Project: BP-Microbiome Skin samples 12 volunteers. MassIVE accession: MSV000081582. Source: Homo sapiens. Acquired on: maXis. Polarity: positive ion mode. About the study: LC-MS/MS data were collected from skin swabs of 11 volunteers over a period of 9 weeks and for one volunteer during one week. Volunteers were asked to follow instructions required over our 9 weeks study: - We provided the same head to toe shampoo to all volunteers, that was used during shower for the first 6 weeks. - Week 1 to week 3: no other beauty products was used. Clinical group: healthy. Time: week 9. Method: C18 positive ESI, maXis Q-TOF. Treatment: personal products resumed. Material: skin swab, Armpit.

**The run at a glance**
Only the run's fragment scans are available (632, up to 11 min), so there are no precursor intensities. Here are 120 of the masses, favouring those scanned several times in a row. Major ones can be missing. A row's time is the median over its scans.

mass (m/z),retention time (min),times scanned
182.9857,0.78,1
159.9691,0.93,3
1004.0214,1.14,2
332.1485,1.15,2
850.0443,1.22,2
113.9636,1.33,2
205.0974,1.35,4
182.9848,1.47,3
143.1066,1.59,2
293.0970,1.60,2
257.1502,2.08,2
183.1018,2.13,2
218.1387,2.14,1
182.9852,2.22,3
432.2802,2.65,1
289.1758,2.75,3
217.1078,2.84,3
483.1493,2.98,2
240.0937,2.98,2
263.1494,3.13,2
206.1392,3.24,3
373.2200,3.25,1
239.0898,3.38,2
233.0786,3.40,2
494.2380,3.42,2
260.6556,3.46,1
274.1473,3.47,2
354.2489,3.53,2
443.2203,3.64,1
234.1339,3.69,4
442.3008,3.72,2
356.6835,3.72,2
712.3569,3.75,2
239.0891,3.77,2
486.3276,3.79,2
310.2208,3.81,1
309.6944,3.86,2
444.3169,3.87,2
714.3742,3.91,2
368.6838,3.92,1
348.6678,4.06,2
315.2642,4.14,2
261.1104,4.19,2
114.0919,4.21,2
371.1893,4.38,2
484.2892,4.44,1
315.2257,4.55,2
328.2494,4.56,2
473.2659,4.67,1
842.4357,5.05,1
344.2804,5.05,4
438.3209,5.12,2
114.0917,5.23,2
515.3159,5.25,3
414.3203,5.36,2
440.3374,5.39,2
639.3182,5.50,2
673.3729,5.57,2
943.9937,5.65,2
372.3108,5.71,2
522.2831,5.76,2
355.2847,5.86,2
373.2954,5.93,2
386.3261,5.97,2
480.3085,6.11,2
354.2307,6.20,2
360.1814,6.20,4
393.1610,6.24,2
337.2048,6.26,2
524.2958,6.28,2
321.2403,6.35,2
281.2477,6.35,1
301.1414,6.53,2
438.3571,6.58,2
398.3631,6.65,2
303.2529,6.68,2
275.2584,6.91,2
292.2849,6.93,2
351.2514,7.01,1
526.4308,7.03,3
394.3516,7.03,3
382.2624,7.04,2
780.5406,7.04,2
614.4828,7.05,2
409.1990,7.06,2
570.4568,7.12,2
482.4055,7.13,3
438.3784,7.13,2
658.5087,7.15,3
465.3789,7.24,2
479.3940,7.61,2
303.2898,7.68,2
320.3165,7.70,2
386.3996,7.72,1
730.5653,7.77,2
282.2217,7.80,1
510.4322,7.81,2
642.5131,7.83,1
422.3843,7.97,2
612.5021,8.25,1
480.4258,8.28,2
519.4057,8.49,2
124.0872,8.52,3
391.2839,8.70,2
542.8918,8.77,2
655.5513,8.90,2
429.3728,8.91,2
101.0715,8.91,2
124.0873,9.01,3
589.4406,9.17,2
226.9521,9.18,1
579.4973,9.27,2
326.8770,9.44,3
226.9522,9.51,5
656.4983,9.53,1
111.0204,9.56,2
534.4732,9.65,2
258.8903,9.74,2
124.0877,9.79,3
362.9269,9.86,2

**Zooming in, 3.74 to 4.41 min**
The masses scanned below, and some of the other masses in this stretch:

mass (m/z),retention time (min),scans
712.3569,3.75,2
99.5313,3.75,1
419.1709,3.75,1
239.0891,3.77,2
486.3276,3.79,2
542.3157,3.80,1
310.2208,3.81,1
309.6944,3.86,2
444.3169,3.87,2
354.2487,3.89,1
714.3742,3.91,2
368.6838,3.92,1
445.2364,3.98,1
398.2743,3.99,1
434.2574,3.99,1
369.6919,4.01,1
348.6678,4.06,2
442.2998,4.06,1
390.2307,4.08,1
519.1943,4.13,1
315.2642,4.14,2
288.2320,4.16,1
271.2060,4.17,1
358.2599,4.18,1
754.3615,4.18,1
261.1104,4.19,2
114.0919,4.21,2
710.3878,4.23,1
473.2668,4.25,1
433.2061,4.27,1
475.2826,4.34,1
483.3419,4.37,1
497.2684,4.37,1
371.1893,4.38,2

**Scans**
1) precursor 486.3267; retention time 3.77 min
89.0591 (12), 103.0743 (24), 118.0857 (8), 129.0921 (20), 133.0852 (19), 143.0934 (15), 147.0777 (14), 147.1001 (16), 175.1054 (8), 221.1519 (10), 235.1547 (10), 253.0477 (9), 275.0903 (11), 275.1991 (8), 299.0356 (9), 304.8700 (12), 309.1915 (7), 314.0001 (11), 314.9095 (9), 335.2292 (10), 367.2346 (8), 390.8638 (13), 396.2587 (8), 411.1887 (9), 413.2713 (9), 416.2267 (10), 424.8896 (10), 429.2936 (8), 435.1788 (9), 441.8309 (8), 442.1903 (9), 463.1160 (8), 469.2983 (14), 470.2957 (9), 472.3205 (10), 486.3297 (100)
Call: Neutral losses: NH3 to 469.2983. Small ions: 129.0921 C7H13O2+, 118.0857 C5H12NO2+, 89.0591 C4H9O2+. Often a marker: 89.0591 (polyethylene glycol unit); isomers are possible. Formula: undetermined. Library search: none.

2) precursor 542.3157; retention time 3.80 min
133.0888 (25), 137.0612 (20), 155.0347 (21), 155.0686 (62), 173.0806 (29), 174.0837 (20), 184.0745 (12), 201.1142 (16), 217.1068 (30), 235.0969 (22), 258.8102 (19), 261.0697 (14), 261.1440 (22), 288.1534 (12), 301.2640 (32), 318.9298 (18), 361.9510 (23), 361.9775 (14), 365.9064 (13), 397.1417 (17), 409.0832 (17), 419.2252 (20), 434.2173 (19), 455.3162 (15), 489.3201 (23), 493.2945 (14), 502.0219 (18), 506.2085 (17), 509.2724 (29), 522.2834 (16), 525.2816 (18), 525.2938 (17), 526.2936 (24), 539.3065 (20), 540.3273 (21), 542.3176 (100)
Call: Ion formula probably C24H48NO12+. The call may need more than this one scan.

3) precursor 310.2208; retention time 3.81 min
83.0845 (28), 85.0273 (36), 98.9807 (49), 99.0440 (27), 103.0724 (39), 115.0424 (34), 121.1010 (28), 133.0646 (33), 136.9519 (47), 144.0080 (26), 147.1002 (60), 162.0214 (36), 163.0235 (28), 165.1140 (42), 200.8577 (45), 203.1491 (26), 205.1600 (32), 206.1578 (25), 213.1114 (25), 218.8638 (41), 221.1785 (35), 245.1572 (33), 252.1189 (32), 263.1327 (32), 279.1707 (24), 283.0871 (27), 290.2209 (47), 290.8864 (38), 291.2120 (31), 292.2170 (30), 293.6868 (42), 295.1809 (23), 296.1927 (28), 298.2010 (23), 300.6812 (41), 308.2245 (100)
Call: Small ions: 121.1010 C9H13+, 83.0845 C6H11+. Formula: undetermined. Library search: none.

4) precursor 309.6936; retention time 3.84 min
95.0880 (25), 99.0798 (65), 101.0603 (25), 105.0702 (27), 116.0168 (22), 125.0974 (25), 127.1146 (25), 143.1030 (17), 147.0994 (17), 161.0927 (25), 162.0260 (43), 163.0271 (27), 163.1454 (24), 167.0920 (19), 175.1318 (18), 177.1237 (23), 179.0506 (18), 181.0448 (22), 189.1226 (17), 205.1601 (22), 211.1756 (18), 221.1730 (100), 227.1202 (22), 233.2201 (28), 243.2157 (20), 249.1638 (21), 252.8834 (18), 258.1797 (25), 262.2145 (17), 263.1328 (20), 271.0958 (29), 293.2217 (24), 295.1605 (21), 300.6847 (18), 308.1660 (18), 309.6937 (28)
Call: Small ions: 105.0702 C8H9+. Formula: undetermined. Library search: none.

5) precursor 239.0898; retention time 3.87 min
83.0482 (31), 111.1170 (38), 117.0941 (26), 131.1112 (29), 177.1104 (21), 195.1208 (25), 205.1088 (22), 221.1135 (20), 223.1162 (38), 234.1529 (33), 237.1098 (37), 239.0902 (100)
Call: Ion formula probably C10H16NaO5+. Another ion of the same compound would help confirm this. Much of the strong signal is not assigned to this ion.

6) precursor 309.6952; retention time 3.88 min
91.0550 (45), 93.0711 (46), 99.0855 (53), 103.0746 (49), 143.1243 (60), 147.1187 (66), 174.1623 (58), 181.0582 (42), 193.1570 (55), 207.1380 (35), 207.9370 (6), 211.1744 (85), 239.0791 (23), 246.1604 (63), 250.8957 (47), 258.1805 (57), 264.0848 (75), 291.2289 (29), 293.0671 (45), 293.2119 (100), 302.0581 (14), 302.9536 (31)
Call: Small ions: 93.0711 C7H9+, 91.0550 C7H7+. Often a marker: 91.0550 (benzyl or tropylium); isomers are possible. Formula: undetermined. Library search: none.

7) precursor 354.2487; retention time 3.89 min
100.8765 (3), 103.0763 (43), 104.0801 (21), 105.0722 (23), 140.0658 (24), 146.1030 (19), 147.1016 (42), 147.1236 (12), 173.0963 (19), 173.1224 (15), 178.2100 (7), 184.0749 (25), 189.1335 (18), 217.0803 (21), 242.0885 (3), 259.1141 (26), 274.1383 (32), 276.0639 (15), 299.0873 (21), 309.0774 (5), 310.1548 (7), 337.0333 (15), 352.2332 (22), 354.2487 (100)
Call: Small ions: 147.1236 C5H15N4O+, 103.0763 C5H11O2+. Formula: undetermined. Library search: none.

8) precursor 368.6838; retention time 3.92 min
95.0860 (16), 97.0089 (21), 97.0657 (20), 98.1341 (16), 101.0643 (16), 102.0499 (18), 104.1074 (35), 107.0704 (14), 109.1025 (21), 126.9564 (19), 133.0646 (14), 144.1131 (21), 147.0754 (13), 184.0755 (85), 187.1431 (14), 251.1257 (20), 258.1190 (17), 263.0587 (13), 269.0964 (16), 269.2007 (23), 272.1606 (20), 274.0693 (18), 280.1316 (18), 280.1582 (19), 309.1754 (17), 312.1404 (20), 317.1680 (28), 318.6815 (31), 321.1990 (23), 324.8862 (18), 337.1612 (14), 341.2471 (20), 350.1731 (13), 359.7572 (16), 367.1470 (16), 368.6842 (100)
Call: Small ions: 147.0754 C5H11N2O3+, 109.1025 C8H13+, 107.0704 C4H11O3+, 104.1074 C5H14NO+, 97.0657 C6H9O+, 95.0860 C7H11+. Often a marker: 104.1074 (choline); isomers are possible. Formula: undetermined. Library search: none.

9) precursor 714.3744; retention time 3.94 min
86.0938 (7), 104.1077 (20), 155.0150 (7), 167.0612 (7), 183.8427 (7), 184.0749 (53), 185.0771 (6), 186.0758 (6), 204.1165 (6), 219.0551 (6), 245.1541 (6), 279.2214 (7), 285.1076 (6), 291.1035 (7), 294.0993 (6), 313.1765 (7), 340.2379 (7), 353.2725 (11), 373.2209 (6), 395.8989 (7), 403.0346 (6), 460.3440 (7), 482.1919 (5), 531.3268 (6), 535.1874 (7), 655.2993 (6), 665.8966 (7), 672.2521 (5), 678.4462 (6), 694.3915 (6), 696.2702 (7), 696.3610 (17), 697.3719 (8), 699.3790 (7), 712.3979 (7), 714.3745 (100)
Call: Level 4: C42H49F2N3O5 | [M+H]+.
Peaks: m/z 104.1077 C5H14NO+; m/z 184.0749 C12H10NO+; m/z 204.1165 C13H15FN+; m/z 655.2993 C39H41F2N2O5+ loss of C3H9N; m/z 696.3610 C42H48F2N3O4+ loss of H2O; m/z 714.3745 C42H50F2N3O5+ (precursor)

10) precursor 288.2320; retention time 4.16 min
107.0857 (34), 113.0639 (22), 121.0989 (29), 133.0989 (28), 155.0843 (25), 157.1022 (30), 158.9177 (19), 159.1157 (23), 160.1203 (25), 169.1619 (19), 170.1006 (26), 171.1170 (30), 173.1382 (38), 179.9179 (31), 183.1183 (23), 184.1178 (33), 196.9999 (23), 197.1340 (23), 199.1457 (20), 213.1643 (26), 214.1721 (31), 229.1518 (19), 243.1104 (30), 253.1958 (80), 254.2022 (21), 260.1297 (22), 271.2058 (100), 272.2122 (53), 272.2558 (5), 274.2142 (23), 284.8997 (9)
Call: The ion is C19H30NO+.
Peaks: m/z 107.0857 C8H11+; m/z 155.0843 C12H11+; m/z 157.1022 C12H13+; m/z 159.1157 C12H15+; m/z 171.1170 C13H15+; m/z 213.1643 C16H21+ loss of C3H9NO; m/z 253.1958 C19H25+ loss of H2O + NH3; m/z 271.2058 C19H27O+ loss of NH3; m/z 274.2142 C18H28NO+ loss of CH2
Structure candidates for C19H29NO [M+H]+, most likely first: 0.19 CC12CCC3C(CC=C4CC(N)CCC43C)C1CCC2=O; 0.19 CC12CCC(O)CC1=CC=C1C2CCC2(C)C(N)CCC12; 0.06 CC12CCC3C(CCC4=CC(N)CCC43C)C1CCC2=O; 0.56 something else

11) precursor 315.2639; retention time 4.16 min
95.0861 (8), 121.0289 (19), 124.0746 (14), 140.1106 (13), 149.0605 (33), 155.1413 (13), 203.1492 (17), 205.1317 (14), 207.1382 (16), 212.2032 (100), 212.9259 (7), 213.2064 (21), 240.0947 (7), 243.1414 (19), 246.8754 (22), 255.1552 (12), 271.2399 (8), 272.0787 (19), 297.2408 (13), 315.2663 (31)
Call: The ion is C17H35N2O3+. This scan alone may not settle the call. Much of the strong signal is not assigned to this ion.

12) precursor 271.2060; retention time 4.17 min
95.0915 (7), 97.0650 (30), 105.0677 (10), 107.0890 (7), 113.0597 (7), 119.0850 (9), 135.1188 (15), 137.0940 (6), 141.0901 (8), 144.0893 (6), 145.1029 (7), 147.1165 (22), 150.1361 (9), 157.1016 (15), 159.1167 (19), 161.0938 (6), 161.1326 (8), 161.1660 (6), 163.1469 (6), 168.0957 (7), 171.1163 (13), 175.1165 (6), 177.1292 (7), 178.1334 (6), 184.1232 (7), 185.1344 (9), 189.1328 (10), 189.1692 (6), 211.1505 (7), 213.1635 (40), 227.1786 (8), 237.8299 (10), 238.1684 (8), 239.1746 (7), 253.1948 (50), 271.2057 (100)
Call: The ion is C19H27O+.
Peaks: m/z 97.0650 C6H9O+; m/z 119.0850 C9H11+; m/z 147.1165 C11H15+; m/z 157.1016 C12H13+; m/z 159.1167 C12H15+; m/z 161.1326 C12H17+; m/z 163.1469 C12H19+; m/z 171.1163 C13H15+; m/z 213.1635 C16H21+ loss of C3H6O; m/z 227.1786 C17H23+ loss of C2H4O; m/z 253.1948 C19H25+ loss of H2O; m/z 271.2057 C19H27O+ (precursor)

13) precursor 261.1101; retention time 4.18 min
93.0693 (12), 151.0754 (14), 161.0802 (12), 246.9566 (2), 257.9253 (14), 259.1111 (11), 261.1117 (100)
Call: Ion formula probably C13H18NaO4+. This scan alone may not settle the call.
Peaks: m/z 93.0693 C7H9+; m/z 151.0754 C9H11O2+; m/z 161.0802 C7H13O4+; m/z 261.1117 C13H18NaO4+ (precursor)

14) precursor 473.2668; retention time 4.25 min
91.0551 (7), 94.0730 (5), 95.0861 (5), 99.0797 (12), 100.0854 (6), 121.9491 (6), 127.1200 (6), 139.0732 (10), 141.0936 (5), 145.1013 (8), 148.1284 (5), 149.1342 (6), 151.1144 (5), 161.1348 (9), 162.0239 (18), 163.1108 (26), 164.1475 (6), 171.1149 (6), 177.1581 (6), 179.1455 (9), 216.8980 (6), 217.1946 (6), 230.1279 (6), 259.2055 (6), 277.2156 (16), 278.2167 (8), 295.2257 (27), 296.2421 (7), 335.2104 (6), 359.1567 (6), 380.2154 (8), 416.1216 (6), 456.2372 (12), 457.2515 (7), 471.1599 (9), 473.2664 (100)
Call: Neutral losses: NH3 to 456.2372. Small ions: 145.1013 C11H13+, 100.0854 C4H10N3+, 95.0861 C7H11+, 91.0551 C7H7+. Often a marker: 91.0551 (benzyl or tropylium); isomers are possible. Formula: undetermined. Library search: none.

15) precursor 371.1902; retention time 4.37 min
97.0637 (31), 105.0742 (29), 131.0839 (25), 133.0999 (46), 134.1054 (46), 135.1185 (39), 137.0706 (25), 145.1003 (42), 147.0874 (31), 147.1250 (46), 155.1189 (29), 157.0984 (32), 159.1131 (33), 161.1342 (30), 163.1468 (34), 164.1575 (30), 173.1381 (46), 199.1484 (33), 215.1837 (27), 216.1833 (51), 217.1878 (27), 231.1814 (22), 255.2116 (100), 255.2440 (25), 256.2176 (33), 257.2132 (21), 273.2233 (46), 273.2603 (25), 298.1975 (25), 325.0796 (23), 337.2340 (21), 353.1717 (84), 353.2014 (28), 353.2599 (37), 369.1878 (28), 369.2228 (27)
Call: The ion is C19H31O5S+. This scan alone may not settle the call. Much of the strong signal is not assigned to this ion.

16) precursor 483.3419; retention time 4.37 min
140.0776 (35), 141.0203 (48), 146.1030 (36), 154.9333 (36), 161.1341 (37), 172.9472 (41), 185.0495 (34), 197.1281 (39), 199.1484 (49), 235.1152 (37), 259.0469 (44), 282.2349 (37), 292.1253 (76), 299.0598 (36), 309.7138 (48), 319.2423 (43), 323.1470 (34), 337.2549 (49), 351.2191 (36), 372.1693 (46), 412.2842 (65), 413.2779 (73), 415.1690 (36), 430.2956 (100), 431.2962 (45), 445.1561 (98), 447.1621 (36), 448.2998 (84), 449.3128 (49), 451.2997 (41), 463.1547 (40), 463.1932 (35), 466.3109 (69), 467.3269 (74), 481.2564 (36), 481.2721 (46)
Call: Ion formula probably C26H47N2O6+. This scan alone may not settle the call.

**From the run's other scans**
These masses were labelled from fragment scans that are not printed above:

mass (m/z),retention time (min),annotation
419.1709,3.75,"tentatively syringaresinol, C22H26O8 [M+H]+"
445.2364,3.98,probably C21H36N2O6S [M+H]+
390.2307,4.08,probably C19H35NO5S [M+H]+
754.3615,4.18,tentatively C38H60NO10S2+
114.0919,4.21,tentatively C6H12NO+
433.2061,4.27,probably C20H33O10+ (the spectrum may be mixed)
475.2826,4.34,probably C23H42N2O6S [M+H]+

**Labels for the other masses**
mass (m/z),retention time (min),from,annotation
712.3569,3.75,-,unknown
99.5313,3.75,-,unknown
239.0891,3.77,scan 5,tentatively C10H16NaO5+ (the spectrum may be mixed)
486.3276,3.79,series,"likely an ethoxylated polymer, in a series 44.026 Da apart in neutral mass"
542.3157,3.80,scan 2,tentatively C24H48NO12+
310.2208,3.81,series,"likely an ethoxylated polymer, in a series 44.026 Da apart in neutral mass"
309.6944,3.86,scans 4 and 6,unknown
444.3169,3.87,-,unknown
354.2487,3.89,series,"likely an ethoxylated polymer, in a series 44.026 Da apart in neutral mass"
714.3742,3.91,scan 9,probably C42H49F2N3O5 [M+H]+
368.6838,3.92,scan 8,unknown
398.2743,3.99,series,"likely an ethoxylated polymer, in a series 44.026 Da apart in neutral mass"
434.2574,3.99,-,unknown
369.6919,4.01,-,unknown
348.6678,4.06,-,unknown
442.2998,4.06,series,"likely an ethoxylated polymer, in a series 44.026 Da apart in neutral mass"
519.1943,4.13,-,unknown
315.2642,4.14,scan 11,probably C17H35N2O3+ (the spectrum may be mixed)
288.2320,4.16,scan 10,C19H30NO+
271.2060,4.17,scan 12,C19H27O+
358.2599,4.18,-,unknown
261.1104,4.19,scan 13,tentatively C13H18NaO4+
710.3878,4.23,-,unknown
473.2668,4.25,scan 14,unknown
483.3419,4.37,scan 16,tentatively C26H47N2O6+
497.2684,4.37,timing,probably [M+Na]+ of the molecule that gives 475.2826 (C23H42N2O6S)
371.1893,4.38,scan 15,probably C19H31O5S+ (the spectrum may be mixed)

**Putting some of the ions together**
- At 4.34 min, 2 masses probably come from one molecule, C23H42N2O6S: 475.2826 [M+H]+ and 497.2684 [M+Na]+.